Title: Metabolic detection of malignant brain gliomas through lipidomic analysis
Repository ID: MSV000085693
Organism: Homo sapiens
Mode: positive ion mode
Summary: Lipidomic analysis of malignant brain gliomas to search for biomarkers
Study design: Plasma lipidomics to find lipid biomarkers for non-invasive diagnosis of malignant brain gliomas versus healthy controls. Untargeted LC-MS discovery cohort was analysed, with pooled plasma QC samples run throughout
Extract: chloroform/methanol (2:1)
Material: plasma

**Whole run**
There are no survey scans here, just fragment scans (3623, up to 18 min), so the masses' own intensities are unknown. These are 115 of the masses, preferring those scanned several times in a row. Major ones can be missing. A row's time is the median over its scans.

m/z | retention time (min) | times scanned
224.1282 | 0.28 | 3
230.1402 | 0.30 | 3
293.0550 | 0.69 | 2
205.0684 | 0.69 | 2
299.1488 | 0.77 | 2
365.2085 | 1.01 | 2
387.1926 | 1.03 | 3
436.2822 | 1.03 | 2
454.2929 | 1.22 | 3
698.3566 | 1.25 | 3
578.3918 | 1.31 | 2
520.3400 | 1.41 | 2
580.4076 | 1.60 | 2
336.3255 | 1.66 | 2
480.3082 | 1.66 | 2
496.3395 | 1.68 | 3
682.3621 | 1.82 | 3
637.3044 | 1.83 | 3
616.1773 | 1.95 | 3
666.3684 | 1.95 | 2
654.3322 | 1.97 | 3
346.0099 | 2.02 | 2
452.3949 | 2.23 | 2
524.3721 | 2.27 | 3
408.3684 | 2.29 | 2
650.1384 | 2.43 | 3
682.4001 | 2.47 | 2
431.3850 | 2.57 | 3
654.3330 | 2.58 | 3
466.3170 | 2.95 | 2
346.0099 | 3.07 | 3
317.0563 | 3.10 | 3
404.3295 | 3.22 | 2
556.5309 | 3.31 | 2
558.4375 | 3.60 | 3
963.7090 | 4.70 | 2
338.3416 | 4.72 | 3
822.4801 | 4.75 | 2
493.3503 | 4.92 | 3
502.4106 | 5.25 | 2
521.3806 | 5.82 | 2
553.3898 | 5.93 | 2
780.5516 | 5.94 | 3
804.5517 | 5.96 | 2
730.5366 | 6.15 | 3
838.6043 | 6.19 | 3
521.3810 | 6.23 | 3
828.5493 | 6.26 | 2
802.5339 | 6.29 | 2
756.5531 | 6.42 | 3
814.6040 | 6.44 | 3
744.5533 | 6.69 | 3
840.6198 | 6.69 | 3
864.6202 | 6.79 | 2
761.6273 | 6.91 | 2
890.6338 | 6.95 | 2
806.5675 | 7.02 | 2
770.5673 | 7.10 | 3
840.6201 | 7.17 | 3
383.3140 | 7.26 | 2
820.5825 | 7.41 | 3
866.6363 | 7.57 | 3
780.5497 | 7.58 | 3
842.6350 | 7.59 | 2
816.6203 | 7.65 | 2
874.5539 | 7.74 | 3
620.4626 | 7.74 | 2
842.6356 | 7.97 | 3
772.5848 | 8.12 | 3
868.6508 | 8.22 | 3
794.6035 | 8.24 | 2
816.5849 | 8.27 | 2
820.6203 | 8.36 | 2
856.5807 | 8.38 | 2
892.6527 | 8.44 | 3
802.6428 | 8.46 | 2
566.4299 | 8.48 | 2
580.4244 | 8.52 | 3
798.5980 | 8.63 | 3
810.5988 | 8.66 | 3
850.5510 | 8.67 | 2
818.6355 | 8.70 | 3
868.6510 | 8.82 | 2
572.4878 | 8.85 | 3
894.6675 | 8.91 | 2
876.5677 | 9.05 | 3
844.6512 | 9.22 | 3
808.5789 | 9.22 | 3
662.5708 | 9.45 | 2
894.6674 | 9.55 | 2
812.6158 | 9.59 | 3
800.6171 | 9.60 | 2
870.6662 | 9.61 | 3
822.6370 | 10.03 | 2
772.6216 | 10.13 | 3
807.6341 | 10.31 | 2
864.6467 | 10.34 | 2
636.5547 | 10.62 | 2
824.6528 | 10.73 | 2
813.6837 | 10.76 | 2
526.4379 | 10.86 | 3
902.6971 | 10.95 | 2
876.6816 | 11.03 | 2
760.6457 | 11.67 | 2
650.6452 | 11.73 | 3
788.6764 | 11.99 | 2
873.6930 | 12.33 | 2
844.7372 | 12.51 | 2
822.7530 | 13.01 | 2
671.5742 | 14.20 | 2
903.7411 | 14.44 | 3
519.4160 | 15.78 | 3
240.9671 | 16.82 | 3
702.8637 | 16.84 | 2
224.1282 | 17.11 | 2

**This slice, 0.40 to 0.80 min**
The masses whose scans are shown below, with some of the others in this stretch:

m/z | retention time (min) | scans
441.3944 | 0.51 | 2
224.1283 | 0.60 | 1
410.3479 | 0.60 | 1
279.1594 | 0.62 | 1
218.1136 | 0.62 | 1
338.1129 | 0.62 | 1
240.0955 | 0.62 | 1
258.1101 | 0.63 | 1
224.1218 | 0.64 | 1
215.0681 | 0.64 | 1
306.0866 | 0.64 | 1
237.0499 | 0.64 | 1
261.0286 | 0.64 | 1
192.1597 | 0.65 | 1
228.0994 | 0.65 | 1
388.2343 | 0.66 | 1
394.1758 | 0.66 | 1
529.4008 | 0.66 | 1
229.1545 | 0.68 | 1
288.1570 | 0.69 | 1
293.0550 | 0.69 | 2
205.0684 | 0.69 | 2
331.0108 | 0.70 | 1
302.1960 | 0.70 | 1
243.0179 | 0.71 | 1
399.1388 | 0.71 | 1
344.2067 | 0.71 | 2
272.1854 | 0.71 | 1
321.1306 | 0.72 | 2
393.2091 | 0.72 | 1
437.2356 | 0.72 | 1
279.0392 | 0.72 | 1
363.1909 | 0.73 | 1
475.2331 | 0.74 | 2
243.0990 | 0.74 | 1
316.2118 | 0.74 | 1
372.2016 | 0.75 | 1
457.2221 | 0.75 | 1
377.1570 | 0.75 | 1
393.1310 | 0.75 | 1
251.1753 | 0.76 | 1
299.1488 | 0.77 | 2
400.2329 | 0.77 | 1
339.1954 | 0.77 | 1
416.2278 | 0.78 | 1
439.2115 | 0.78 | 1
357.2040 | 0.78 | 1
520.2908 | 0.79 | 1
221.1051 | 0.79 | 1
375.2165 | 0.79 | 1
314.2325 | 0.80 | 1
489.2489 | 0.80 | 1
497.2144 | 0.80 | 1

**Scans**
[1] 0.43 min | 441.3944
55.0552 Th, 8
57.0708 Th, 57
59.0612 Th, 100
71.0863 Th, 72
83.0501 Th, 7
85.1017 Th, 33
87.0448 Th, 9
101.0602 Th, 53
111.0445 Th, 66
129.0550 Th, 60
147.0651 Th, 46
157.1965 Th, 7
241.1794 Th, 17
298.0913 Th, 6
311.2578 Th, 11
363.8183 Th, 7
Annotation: C27H53O4+; most likely C27H52O4 as [M+H]+. No structure assigned. Likely class: Fatty Acyls.
Structure candidates for C27H52O4 [M+H]+, most likely first:
- CCCCCCCCCCCCCOC(=O)CCCCC(=O)OCCCCCCCC (in silico) 14%
- none of these 86%
Annotated peaks:
- 311.2578 C19H35O3+
- 157.1965 C11H25+
- 147.0651 C6H11O4+
- 129.0550 C6H9O3+
- 111.0445 C6H7O2+
- 101.0602 C5H9O2+
- 87.0448 C4H7O2+
- 85.1017 C6H13+
- 83.0501 C5H7O+
- 71.0863 C5H11+
- 57.0708 C4H9+
- 55.0552 C4H7+

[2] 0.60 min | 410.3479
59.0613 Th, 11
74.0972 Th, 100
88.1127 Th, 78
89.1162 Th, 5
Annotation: Formula candidates: C22H44N5O2+, score 0.28. Low-mass fragments fit 88.1127 C5H14N+, 74.0972 C4H12N+, 59.0613 C2H7N2+.

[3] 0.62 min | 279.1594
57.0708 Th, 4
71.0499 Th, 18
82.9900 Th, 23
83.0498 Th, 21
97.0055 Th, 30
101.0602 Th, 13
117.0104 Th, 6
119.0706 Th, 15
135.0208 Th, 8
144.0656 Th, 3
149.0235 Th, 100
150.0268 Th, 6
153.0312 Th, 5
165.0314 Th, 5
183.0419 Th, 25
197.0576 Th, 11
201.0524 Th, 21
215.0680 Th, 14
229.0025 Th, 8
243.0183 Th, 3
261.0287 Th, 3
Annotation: C16H23O4+; most likely C16H22O4 as [M+H]+. No structure assigned. Likely class: Benzene and substituted derivatives.
Structure candidates for C16H22O4 [M+H]+, most likely first:
- Dibutyl phthalate, CCCCOC(=O)c1ccccc1C(=O)OCCCC 28%
- Octyl hydrogen phthalate, CCCCCCCCOC(=O)c1ccccc1C(=O)O 7%
- Diisobutyl phthalate, CC(C)COC(=O)c1ccccc1C(=O)OCC(C)C 5%
- Butyl isobutyl phthalate, CCCCOC(=O)c1ccccc1C(=O)OCC(C)C 3%
- none of these 57%
Annotated peaks:
- 149.0235 C8H5O3+
- 119.0706 C5H11O3+
- 101.0602 C5H9O2+
- 83.0498 C5H7O+
- 71.0499 C4H7O+
- 57.0708 C4H9+

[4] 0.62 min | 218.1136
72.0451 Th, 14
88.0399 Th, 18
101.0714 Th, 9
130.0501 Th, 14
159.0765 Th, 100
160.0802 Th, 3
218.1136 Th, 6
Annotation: C8H16N3O4+; most likely C8H15N3O4 as [M+H]+. No structure assigned. Likely class: Carboxylic acids and derivatives.
Structure candidates for C8H15N3O4 [M+H]+, most likely first:
- 5-amino-2-[(3-amino-3-oxopropyl)amino]-5-oxopentanoic acid, NC(=O)CCNC(CCC(N)=O)C(=O)O 14%
- CC(CC(N)=O)NC(CC(N)=O)C(=O)O 10%
- 2-[bis(3-amino-3-oxopropyl)amino]acetic acid, NC(=O)CCN(CCC(N)=O)CC(=O)O 8%
- none of these 68%
Annotated peaks:
- 218.1136 precursor
- 159.0765 C6H11N2O3+ loss of C2H5NO
- 130.0501 C5H8NO3+ loss of C3H8N2O
- 101.0714 C4H9N2O+
- 88.0399 C3H6NO2+
- 72.0451 C3H6NO+

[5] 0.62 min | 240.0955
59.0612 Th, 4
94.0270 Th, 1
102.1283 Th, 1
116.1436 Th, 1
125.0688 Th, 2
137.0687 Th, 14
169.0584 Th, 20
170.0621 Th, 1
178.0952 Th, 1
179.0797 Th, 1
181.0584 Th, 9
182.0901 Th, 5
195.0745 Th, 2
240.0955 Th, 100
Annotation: Comes out with scan 4, and the two masses fit one molecule, C8H15N3O4, as [M+H]+ there and [M+Na]+ here. Tentatively 2-[bis(3-amino-3-oxopropyl)amino]acetic acid, NC(=O)CCN(CCC(N)=O)CC(=O)O (C8H15N3O4, [M+Na]+).
Structure candidates for C8H15N3O4 [M+Na]+, most likely first:
- 2-[bis(3-amino-3-oxopropyl)amino]acetic acid, NC(=O)CCN(CCC(N)=O)CC(=O)O 57%
- none of these 43%
Annotated peaks:
- 240.0955 precursor
- 195.0745 C7H12N2NaO3+ loss of CH3NO
- 182.0901 C6H13N3NaO2+ loss of C2H2O2
- 181.0584 C6H10N2NaO3+ loss of C2H5NO
- 169.0584 C5H10N2NaO3+ loss of C3H5NO
- 137.0687 C5H10N2NaO+
- 125.0688 C4H10N2NaO+
- 94.0270 C3H5NNaO+
- 59.0612 C2H7N2+

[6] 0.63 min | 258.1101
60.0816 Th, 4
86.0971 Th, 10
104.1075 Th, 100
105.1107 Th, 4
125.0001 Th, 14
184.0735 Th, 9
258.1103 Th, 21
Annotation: C8H21NO6P, seen as [M]+. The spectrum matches Glycero-3-phosphocholine, C[N+](C)(C)CCOP(=O)(O)OCC(O)CO (MSI level 2). Regioisomers cannot be ruled out by MS2.
Annotated peaks:
- 258.1103 precursor
- 184.0735 C5H15NO4P+ loss of C3H6O2
- 125.0001 C2H6O4P+
- 104.1075 C5H14NO+
- 86.0971 C5H12N+
- 60.0816 C3H10N+

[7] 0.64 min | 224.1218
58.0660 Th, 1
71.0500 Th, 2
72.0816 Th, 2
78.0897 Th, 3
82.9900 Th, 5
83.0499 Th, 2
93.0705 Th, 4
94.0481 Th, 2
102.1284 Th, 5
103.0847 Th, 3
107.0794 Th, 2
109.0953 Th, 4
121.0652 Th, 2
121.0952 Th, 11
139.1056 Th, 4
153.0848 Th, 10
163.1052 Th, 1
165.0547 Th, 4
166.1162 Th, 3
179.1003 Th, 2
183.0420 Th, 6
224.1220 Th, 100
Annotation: Losses from the precursor: CH3NO to 179.1003. Low-mass fragments fit 93.0705 C7H9+, 72.0816 C4H10N+, 58.0660 C3H8N+.

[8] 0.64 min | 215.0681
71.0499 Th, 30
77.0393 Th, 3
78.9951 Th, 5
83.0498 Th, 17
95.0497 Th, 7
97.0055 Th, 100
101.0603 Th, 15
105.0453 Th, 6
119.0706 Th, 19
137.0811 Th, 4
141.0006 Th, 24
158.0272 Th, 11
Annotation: C6H16O6P+; most likely C6H15O6P as [M+H]+. No structure assigned. Likely class: Organic phosphonic acids and derivatives.
Structure candidates for C6H15O6P [M+H]+, most likely first:
- CP(=O)(O)OCC(CO)(CO)CO (in silico) 19%
- CC(O)(CO)C(O)COP(C)(=O)O 3%
- none of these 78%
Annotated peaks:
- 119.0706 C5H11O3+ loss of CH5O3P
- 101.0603 C5H9O2+
- 97.0055 CH6O3P+
- 95.0497 C6H7O+
- 83.0498 C5H7O+
- 71.0499 C4H7O+

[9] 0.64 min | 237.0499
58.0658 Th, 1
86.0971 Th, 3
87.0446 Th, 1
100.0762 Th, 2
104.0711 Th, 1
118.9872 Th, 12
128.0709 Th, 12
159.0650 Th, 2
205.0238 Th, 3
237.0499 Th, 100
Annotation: Appears at about the same time as scan 8, and the two masses fit one molecule, C6H15O6P, as [M+H]+ there and [M+Na]+ here. Without that clue: Losses from the precursor: CH4O to 205.0238. Low-mass fragments fit 87.0446 C4H7O2+, 58.0658 C3H8N+.

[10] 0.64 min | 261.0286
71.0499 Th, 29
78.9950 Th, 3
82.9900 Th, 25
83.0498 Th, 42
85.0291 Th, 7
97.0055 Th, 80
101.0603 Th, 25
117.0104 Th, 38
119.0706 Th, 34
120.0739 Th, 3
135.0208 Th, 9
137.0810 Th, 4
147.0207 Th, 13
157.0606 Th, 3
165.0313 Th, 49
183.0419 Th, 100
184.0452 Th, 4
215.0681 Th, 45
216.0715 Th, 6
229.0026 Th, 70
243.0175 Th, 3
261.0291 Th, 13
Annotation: Reads as calcium adduct ion (CaC8H13O7+).

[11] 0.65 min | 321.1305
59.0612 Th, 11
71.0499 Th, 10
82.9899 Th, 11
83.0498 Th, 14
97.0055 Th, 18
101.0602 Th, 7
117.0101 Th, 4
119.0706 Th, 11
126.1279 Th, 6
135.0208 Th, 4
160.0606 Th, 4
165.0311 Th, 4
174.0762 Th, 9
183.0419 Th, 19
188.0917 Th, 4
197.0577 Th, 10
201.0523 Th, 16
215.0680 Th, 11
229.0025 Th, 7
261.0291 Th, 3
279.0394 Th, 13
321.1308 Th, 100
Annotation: Low-mass fragments fit 126.1279 C8H16N+, 119.0706 C5H11O3+, 101.0602 C5H9O2+, 83.0498 C5H7O+, 71.0499 C4H7O+, 59.0612 C2H7N2+.

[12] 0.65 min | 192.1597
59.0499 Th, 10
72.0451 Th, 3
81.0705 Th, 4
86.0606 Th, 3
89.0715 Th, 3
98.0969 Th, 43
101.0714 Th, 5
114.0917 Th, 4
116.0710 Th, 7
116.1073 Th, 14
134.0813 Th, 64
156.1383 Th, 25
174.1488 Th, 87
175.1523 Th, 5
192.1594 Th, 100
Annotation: Tentative: Triisopropanolamine (C9H21NO3, [M+H]+), CC(O)CN(CC(C)O)CC(C)O, or a close isomer.
Annotated peaks:
- 192.1594 precursor
- 174.1488 C9H20NO2+ loss of H2O
- 156.1383 C9H18NO+ loss of 2 H2O
- 116.1073 C6H14NO+ loss of C3H8O2
- 114.0917 C6H12NO+
- 98.0969 C6H12N+
- 81.0705 C6H9+
- 59.0499 C3H7O+

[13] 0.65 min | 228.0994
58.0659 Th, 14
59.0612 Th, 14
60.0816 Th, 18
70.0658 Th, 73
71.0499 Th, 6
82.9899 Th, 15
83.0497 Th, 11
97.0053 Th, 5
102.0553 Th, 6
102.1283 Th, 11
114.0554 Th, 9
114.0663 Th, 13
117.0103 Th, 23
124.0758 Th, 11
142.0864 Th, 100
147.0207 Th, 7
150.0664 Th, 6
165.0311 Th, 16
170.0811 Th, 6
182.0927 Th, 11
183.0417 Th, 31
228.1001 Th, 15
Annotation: C9H14N3O4+; most likely C9H13N3O4 as [M+H]+. No structure assigned.
Annotated peaks:
- 228.1001 precursor
- 183.0417 C7H7N2O4+ loss of C2H7N
- 182.0927 C8H12N3O2+ loss of CH2O2
- 170.0811 C8H12NO3+ loss of CH2N2O
- 165.0311 C7H5N2O3+
- 150.0664 C7H8N3O+ loss of C2H6O3
- 142.0864 C7H12NO2+ loss of C2H2N2O2
- 124.0758 C7H10NO+
- 114.0663 C4H8N3O+
- 114.0554 C5H8NO2+
- 102.0553 C4H8NO2+
- 83.0497 C5H7O+
- 71.0499 C4H7O+
- 70.0658 C4H8N+
- 60.0816 C3H10N+
- 59.0612 C2H7N2+
- 58.0659 C3H8N+

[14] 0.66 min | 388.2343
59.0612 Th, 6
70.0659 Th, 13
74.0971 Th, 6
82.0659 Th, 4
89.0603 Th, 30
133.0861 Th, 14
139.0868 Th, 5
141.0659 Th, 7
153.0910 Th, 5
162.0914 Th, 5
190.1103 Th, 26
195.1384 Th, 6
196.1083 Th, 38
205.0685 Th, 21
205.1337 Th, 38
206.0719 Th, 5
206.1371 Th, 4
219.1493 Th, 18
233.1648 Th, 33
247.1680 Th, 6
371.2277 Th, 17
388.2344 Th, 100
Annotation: Formula C20H29N5O3, ion [M+H]+. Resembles urapidil (COc1ccccc1N1CCN(CCCNc2cc(=O)n(C)c(=O)n2C)CC1) but not peak for peak; possibly an isomer.
Annotated peaks:
- 388.2344 precursor
- 247.1680 C14H21N3O+•
- 233.1648 C14H21N2O+
- 219.1493 C13H19N2O+
- 205.1337 C12H17N2O+
- 196.1083 C9H14N3O2+
- 190.1103 C9H12N5+
- 162.0914 C10H12NO+
- 141.0659 C6H9N2O2+
- 139.0868 C7H11N2O+
- 82.0659 C5H8N+
- 70.0659 C4H8N+

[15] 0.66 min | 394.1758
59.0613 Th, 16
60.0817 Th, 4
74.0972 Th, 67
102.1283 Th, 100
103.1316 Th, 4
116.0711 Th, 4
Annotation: Formula candidates: C22H24N3O4+, score 0.80. Top candidate: [M+H]+ of C22H23N3O4. Assuming C22H24N3O4+: assigned product ions: 102.1283 C6H16N+, 74.0972 C4H12N+, 60.0817 C3H10N+, 59.0613 C2H7N2+.

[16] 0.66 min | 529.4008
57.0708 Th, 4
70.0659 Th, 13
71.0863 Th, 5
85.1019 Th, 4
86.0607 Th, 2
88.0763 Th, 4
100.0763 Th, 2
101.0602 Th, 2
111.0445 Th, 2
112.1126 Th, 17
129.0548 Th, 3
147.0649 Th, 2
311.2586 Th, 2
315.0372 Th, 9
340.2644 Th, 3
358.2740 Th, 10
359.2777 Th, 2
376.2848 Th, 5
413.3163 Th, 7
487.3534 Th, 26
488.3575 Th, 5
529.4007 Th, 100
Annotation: Tentative: Rocuronium (C32H53N2O4, [M]+), C=CC[N+]1(C2CC3C4CCC5CC(O)C(N6CCOCC6)CC5(C)C4CCC3(C)C2OC(C)=O)CCCC1, or a close isomer.
Annotated peaks:
- 529.4007 precursor
- 487.3534 C29H47N2O4+ loss of C3H6
- 413.3163 C26H41N2O2+
- 376.2848 C23H38NO3+
- 358.2740 C23H36NO2+
- 340.2644 C23H34NO+
- 112.1126 C7H14N+
- 100.0763 C5H10NO+
- 88.0763 C4H10NO+
- 86.0607 C4H8NO+
- 70.0659 C4H8N+

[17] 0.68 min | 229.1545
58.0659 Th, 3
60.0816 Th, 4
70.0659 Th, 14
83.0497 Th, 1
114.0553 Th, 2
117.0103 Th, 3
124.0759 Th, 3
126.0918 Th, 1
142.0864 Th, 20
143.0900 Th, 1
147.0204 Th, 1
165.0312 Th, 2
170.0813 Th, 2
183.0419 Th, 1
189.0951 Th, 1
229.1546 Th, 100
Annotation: Composition C11H21N2O3+; not identified further.
Structure candidates for C11H20N2O3 [M]+, most likely first:
- Tmap, CC(C(=O)N1CCCC1C(=O)[O-])[N+](C)(C)C 17%
- none of these 83%
Annotated peaks:
- 229.1546 precursor
- 170.0813 C8H12NO3+ loss of C3H9N
- 142.0864 C7H12NO2+ loss of C4H9NO
- 124.0759 C7H10NO+
- 114.0553 C5H8NO2+
- 70.0659 C4H8N+
- 60.0816 C3H10N+
- 58.0659 C3H8N+

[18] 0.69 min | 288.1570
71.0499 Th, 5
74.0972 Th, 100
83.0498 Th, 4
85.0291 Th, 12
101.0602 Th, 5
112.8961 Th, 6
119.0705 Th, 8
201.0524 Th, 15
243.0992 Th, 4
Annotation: Low-mass fragments fit 119.0705 C5H11O3+, 101.0602 C5H9O2+, 85.0291 C4H5O2+, 74.0972 C4H12N+.

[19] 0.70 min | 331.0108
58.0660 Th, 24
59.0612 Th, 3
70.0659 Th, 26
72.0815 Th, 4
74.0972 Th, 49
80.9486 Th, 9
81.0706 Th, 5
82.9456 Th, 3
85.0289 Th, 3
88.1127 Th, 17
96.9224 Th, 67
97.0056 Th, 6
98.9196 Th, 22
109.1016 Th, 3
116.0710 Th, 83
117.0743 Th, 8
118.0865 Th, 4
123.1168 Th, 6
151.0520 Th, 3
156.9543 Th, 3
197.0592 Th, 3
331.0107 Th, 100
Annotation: Low-mass fragments fit 123.1168 C9H15+, 116.0710 C5H10NO2+, 88.1127 C5H14N+, 81.0706 C6H9+, 74.0972 C4H12N+, 70.0659 C4H8N+, 58.0660 C3H8N+. Often a marker: 70.0659 (proline immonium); isomers are possible.

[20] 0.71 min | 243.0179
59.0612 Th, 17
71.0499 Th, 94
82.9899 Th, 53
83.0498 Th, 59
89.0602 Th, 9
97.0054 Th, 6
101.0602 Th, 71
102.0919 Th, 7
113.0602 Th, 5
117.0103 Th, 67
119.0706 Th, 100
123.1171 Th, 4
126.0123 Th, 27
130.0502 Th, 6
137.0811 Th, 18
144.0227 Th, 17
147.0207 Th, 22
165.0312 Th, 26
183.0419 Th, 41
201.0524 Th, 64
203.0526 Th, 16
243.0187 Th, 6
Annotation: Formula candidates: C6H13O6P2+, score 0.41. Low-mass fragments fit 119.0706 C5H11O3+, 101.0602 C5H9O2+, 89.0602 C4H9O2+, 83.0498 C5H7O+, 71.0499 C4H7O+.

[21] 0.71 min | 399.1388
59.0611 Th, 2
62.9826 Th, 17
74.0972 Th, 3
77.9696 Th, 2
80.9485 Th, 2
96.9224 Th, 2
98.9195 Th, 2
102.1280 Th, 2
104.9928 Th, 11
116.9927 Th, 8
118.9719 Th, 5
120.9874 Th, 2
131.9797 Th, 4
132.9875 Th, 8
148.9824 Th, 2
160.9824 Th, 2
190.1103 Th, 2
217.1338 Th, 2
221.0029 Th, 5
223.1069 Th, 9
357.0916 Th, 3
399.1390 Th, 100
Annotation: Losses from the precursor: C6H8O6 to 223.1069. Low-mass fragments fit 102.1280 C6H16N+, 74.0972 C4H12N+, 59.0611 C2H7N2+.

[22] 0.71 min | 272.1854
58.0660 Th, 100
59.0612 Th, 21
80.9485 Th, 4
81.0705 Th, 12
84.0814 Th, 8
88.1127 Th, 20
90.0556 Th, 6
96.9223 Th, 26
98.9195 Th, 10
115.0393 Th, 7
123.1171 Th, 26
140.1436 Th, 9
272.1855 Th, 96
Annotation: C14H26NO4+; most likely C14H25NO4 as [M+H]+. No structure assigned.
Structure candidates for C14H25NO4 [M+H]+, most likely first:
- CC1(C)CC(OC(=O)CCCC(=O)O)CC(C)(C)N1 28%
- COC(=O)CCC(=O)OC1CC(C)(C)NC(C)(C)C1 21%
- none of these 51%
Annotated peaks:
- 272.1855 precursor
- 140.1436 C9H18N+
- 123.1171 C9H15+
- 115.0393 C5H7O3+
- 90.0556 C3H8NO2+
- 88.1127 C5H14N+
- 84.0814 C5H10N+
- 81.0705 C6H9+
- 58.0660 C3H8N+

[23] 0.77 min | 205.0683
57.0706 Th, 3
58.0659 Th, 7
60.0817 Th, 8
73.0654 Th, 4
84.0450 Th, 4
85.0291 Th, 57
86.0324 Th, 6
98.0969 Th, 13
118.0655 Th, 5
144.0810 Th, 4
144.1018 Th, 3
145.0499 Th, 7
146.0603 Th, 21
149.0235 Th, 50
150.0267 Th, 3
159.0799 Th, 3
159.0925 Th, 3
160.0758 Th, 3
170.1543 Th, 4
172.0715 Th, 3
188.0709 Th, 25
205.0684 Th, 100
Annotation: Likely Mannitol, OCC(O)C(O)C(O)C(O)CO or a close isomer (C6H14O6, [M+Na]+).

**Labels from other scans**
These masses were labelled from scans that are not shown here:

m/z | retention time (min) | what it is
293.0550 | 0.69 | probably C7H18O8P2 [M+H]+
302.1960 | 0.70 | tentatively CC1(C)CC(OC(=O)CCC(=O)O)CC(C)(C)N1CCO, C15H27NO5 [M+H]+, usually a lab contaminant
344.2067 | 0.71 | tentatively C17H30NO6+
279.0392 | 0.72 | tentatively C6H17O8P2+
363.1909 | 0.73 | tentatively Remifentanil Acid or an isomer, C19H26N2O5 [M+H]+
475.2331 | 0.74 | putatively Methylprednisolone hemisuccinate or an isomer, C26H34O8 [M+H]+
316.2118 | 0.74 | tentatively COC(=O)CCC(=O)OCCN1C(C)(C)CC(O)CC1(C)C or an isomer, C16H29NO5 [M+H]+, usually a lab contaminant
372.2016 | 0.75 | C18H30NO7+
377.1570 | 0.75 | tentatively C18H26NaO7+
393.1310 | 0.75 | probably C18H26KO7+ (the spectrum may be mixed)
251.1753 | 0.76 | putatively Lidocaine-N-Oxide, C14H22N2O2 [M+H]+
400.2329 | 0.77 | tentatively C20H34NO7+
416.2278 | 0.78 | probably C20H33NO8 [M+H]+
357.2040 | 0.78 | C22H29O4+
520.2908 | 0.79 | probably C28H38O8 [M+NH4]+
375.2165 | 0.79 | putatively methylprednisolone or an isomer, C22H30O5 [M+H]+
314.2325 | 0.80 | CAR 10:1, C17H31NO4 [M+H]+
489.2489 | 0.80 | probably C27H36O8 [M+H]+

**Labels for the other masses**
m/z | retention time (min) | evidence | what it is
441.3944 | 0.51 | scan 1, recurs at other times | probably C27H52O4 [M+H]+ (perhaps background, or a peak's tail)
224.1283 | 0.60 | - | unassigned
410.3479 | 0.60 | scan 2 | unassigned
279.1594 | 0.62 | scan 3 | probably C16H22O4 [M+H]+
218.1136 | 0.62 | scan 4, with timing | probably [M+H]+ of the molecule that gives 240.0955 (tentatively 2-[bis(3-amino-3-oxopropyl)amino]acetic acid)
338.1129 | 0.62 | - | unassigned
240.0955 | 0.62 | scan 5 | tentatively 2-[bis(3-amino-3-oxopropyl)amino]acetic acid, C8H15N3O4 [M+Na]+
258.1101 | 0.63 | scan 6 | putatively Glycero-3-phosphocholine, C8H21NO6P [M]+
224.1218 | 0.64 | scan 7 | unassigned
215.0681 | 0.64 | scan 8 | probably C6H15O6P [M+H]+
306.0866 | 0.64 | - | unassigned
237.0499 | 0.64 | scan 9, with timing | probably [M+Na]+ of the molecule that gives 215.0681 (C6H15O6P)
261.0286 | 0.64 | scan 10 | probably a calcium adduct ion
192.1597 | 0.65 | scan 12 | tentatively Triisopropanolamine or an isomer, C9H21NO3 [M+H]+, usually a lab contaminant
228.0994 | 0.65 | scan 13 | probably C9H13N3O4 [M+H]+
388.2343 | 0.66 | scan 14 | tentatively urapidil or an isomer, C20H29N5O3 [M+H]+
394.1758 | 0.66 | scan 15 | unassigned
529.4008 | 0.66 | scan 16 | tentatively Rocuronium or an isomer, C32H53N2O4 [M]+
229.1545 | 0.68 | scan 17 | C11H21N2O3+
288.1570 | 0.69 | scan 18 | unassigned
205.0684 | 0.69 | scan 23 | likely Mannitol or an isomer, C6H14O6 [M+Na]+
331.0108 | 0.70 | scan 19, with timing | probably [M+K]+ of the molecule that gives 293.0550 (C7H18O8P2)
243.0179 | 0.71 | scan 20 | unassigned
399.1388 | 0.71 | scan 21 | unassigned
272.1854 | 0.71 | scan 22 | probably C14H25NO4 [M+H]+
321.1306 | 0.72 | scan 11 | unassigned
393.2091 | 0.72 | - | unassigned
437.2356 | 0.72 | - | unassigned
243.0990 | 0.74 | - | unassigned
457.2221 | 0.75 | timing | probably [M+H-H2O]+ of the molecule that gives 475.2331 (putatively Methylprednisolone hemisuccinate or an isomer)
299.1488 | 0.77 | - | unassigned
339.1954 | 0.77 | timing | probably [M+H-2H2O]+ of the molecule that gives 375.2165 (putatively methylprednisolone or an isomer)
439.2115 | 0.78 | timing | probably [M+H-2H2O]+ of the molecule that gives 475.2331 (putatively Methylprednisolone hemisuccinate or an isomer)
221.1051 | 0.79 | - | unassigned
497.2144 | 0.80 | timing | probably [M+Na]+ of the molecule that gives 475.2331 (putatively Methylprednisolone hemisuccinate or an isomer)

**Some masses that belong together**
- At 0.62 min, 2 masses probably come from one molecule, tentatively 2-[bis(3-amino-3-oxopropyl)amino]acetic acid (C8H15N3O4): 240.0955 [M+Na]+ and 218.1136 [M+H]+.
- At 0.64 min, 2 masses probably come from one molecule, C6H15O6P: 215.0681 [M+H]+ and 237.0499 [M+Na]+.
- At 0.69 min, 2 masses probably come from one molecule, C7H18O8P2: 293.0550 [M+H]+ and 331.0108 [M+K]+.
- At 0.74 min, 4 masses probably come from one molecule, putatively Methylprednisolone hemisuccinate or an isomer (C26H34O8): 475.2331 [M+H]+, 497.2144 [M+Na]+, 457.2221 [M+H-H2O]+ and 439.2115 [M+H-2H2O]+.
- At 0.79 min, 2 masses probably come from one molecule, putatively methylprednisolone or an isomer (C22H30O5): 375.2165 [M+H]+ and 339.1954 [M+H-2H2O]+.